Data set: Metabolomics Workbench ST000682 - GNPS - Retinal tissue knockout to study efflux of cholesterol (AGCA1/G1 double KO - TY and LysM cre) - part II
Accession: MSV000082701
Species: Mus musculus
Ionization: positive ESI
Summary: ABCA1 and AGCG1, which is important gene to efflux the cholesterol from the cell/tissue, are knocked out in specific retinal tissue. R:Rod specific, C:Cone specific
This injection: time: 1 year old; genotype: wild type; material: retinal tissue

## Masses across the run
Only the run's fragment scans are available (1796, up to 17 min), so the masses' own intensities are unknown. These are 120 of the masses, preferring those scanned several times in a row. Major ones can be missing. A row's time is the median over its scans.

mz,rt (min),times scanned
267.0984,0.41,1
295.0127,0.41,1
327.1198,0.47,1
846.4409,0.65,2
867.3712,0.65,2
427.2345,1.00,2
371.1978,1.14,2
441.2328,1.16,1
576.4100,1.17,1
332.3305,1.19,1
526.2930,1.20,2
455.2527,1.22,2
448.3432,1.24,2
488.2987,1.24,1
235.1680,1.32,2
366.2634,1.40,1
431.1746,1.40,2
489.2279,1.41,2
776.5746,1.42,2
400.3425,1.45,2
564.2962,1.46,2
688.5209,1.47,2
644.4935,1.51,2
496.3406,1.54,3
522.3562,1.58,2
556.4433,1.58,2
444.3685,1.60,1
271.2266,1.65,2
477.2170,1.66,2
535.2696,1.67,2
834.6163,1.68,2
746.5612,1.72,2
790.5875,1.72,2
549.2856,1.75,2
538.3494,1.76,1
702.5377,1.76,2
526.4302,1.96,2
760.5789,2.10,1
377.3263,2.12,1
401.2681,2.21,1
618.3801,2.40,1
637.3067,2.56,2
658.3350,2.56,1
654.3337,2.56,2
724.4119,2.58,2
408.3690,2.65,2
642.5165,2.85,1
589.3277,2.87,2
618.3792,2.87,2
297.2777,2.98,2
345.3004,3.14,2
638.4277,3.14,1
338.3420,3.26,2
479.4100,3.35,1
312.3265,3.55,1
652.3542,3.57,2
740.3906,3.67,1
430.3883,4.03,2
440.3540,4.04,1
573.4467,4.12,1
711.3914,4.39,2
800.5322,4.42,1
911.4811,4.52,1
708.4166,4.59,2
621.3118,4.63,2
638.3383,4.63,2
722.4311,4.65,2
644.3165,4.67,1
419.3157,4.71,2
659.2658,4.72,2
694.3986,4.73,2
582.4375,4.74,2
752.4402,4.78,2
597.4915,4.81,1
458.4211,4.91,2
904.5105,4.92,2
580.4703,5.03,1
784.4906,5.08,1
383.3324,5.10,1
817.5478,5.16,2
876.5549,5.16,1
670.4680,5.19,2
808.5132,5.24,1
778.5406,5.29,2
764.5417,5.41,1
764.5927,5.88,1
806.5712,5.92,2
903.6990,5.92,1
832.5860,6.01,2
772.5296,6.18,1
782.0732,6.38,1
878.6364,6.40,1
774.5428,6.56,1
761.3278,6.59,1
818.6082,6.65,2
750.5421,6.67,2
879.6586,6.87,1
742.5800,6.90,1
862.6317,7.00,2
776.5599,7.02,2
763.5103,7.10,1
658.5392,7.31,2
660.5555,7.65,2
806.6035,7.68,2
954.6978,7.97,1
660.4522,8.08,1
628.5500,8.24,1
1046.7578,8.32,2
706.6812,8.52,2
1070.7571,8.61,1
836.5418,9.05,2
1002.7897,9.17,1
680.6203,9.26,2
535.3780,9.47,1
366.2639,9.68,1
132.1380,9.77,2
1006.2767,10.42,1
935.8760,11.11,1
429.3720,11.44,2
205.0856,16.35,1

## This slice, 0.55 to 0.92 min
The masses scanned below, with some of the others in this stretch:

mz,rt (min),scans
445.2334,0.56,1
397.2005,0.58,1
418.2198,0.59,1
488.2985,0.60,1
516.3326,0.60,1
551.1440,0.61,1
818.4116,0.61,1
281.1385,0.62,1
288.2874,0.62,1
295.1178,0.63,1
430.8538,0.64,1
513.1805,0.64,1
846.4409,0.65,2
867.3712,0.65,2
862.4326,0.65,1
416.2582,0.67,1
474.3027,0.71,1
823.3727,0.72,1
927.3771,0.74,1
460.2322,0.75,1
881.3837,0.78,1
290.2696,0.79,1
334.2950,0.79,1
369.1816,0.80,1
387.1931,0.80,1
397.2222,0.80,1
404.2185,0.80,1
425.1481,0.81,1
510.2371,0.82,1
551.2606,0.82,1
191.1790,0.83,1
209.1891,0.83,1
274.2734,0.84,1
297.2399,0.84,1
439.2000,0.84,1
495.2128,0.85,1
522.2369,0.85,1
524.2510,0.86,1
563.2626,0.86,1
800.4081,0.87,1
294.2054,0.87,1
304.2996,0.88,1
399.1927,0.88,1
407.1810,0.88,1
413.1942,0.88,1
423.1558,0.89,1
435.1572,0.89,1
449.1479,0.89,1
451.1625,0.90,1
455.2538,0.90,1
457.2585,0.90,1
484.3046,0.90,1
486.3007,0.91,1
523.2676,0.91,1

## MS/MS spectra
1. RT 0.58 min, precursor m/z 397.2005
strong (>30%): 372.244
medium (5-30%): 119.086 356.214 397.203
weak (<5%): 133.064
Best ion formula, uncertain: C24H29O5+. This scan alone may not settle the call. Much of the strong signal is not assigned to this ion.

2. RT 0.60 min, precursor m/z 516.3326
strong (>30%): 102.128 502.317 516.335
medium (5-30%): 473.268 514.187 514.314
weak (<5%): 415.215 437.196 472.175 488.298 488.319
Tentative formulas, best first: C30H46NO6+ 0.57. Assuming C30H46NO6+: assigned product ions: 502.317 C29H44NO6+, 102.128 C6H16N+.

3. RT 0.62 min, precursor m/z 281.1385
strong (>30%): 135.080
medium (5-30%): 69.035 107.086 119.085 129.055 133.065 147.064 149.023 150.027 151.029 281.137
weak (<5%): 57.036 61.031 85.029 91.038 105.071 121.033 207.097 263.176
Losses from the precursor: C6H10O4 to 135.080. Assigned product ions: 149.023 C8H5O3+, 135.080 C9H11O+, 133.065 C9H9O+. C15H21O5+; most likely C15H20O5 as [M+H]+. No structure assigned. Estimated probability 0.74.

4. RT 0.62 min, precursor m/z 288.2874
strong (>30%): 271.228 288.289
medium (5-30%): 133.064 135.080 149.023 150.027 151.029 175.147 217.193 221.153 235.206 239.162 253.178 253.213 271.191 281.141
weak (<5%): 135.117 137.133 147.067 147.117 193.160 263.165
Unassigned.

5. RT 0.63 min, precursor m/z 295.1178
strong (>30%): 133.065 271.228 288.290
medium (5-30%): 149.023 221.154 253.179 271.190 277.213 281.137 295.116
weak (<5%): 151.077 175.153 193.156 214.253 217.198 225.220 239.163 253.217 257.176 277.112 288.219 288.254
Losses from the precursor: C6H10O5 to 133.065. The ion is C15H19O6+. This scan alone may not settle the call. Much of the strong signal is not assigned to this ion.

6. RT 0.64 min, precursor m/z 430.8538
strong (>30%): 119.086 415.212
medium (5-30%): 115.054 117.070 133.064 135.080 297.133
Small ions: 119.086 C9H11+, 117.070 C9H9+, 115.054 C9H7+.

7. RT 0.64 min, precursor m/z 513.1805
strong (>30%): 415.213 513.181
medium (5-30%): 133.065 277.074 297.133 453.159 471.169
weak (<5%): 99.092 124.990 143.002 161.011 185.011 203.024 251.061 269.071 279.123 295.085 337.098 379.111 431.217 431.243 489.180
Losses from the precursor: C2H2O to 471.169, C2H4O2 to 453.159. Small ions: 99.092 C5H11N2+. Tentative formulas, best first: C25H29N4O6S+ 0.09.

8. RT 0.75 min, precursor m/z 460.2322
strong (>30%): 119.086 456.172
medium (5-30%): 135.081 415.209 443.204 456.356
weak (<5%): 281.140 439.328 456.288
Losses from the precursor: NH3 to 443.204, CH3NO to 415.209. The ion is C25H34NO7+. This scan alone may not settle the call.

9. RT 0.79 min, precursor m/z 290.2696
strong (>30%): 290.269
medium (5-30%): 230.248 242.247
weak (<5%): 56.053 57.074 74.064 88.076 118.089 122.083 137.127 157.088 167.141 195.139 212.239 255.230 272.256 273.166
Losses from the precursor: C2H4O2 to 230.248. The ion is C16H36NO3+. This scan alone may not settle the call. Estimated probability 0.96.

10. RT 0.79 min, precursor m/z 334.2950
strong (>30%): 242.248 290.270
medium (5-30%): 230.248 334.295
Fragment formulas: 290.270 C16H36NO3+, 242.248 C15H32NO+, 230.248 C14H32NO+. The ion is C18H40NO4+. Estimated probability 0.90.
Possible structures for C18H40NO4 [M]+ (probability):
- CCCCCCCCCCCC[N+](CCO)(CCO)CC(O)O (in silico) (10%)
- other (90%)

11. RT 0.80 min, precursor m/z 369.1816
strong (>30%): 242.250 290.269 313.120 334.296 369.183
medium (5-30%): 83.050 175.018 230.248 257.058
Losses from the precursor: C4H8 to 313.120. Best ion formula, uncertain: C21H25N2O4+. This scan alone may not settle the call. Much of the strong signal is not assigned to this ion.

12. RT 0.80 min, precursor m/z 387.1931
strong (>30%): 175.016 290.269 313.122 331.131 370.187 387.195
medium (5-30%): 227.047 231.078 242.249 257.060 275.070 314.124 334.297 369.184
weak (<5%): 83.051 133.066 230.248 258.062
Losses from the precursor: H2O to 369.184, C4H8 to 331.131.

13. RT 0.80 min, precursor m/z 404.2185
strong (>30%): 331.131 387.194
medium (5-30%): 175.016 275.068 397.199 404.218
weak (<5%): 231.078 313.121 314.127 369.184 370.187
Tentative formulas, best first: C24H31NNaO3+ 0.12.

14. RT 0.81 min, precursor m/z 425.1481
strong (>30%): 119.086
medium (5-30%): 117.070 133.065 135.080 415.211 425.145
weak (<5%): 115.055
Small ions: 119.086 C9H11+, 117.070 C9H9+.

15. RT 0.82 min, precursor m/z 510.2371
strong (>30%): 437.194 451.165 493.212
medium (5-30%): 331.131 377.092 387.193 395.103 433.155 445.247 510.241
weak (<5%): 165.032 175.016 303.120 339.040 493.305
Losses from the precursor: NH3 to 493.212, C3H9N to 451.165.

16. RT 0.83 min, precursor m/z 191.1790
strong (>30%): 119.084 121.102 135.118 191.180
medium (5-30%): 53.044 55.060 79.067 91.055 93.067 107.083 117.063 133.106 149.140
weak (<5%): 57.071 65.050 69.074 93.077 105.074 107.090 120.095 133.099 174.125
The ion is C14H23+. This scan alone may not settle the call.

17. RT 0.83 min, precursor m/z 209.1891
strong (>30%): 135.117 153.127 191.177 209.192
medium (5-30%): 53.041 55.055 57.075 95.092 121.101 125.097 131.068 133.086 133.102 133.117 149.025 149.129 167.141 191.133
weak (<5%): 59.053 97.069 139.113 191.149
Losses from the precursor: C4H8 to 153.127. Small ions: 135.117 C10H15+, 125.097 C8H13O+, 121.101 C9H13+, 55.055 C4H7+.

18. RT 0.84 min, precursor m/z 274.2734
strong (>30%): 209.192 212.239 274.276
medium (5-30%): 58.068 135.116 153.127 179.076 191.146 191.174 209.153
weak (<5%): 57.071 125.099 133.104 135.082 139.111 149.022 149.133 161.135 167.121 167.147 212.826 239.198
Best ion formula, uncertain: C16H36NO2+. This scan alone may not settle the call.

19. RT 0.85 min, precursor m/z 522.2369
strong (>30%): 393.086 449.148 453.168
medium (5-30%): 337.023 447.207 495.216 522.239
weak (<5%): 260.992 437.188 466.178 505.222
Tentative formulas, best first: C23H40NO10S+ 0.68. Assuming C23H40NO10S+: peaks explained: 449.148 C19H29O10S+, 447.207 C21H35O8S+, 393.086 C15H21O10S+, 337.023 C11H13O10S+, 260.992 C5H9O10S+.

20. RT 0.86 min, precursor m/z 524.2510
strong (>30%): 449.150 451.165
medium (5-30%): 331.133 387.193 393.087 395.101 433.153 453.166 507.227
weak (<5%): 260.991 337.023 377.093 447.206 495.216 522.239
Best ion formula, uncertain: C26H38NO10+. This ion alone may not settle the call. Much of the strong signal is not assigned to this ion.

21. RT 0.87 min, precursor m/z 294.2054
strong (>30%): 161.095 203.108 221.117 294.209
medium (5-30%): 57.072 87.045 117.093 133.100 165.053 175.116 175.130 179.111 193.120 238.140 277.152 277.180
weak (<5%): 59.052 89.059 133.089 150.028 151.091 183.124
Losses from the precursor: NH3 to 277.180. Best ion formula, uncertain: C17H28NO3+. This scan alone may not settle the call. Estimated probability 0.88.

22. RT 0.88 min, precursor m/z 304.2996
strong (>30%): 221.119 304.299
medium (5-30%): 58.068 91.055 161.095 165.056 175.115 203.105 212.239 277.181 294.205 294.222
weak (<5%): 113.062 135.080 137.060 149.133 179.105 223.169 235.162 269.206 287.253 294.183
Best ion formula, uncertain: C21H38N+. This scan alone may not settle the call.

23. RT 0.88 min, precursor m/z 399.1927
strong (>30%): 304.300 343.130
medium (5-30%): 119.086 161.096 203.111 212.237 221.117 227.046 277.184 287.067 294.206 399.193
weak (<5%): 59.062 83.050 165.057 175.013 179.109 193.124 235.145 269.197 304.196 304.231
Losses from the precursor: C4H8 to 343.130. Small ions: 119.086 C9H11+.

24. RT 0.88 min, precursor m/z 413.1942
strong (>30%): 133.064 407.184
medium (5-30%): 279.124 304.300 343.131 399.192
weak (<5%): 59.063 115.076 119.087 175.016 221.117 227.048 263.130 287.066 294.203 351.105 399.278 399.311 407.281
Best ion formula, uncertain: C24H29O6+. This scan alone may not settle the call. Much of the strong signal is not assigned to this ion.

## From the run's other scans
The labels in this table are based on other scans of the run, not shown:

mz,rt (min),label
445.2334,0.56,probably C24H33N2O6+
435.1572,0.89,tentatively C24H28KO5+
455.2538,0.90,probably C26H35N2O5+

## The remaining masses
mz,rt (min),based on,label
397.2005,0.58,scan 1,tentatively C24H29O5+ (the spectrum may be mixed)
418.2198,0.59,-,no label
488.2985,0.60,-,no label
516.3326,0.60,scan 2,no label
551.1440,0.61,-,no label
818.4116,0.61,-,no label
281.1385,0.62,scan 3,probably C15H20O5 [M+H]+
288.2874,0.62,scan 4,no label
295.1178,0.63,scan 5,probably C15H19O6+ (the spectrum may be mixed)
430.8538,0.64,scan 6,no label
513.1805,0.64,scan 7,no label
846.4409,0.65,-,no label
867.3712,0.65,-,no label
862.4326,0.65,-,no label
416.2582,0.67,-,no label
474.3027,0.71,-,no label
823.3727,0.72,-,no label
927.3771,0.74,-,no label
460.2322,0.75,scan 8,probably C25H34NO7+
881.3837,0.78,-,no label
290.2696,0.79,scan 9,probably C16H36NO3+
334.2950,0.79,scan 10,C18H40NO4+
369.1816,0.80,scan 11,tentatively C21H25N2O4+ (the spectrum may be mixed)
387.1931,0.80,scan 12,no label
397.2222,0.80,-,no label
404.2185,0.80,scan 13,no label
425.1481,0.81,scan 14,no label
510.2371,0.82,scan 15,no label
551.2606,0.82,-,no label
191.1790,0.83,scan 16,probably C14H23+
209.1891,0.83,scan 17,no label
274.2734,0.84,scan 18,tentatively C16H36NO2+
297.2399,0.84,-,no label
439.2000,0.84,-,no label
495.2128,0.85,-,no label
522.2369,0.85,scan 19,no label
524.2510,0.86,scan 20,tentatively C26H38NO10+ (the spectrum may be mixed)
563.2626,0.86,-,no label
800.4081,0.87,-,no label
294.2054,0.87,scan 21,tentatively C17H28NO3+
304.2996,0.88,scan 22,tentatively C21H38N+
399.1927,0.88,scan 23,no label
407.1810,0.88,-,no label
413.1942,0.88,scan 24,tentatively C24H29O6+ (the spectrum may be mixed)
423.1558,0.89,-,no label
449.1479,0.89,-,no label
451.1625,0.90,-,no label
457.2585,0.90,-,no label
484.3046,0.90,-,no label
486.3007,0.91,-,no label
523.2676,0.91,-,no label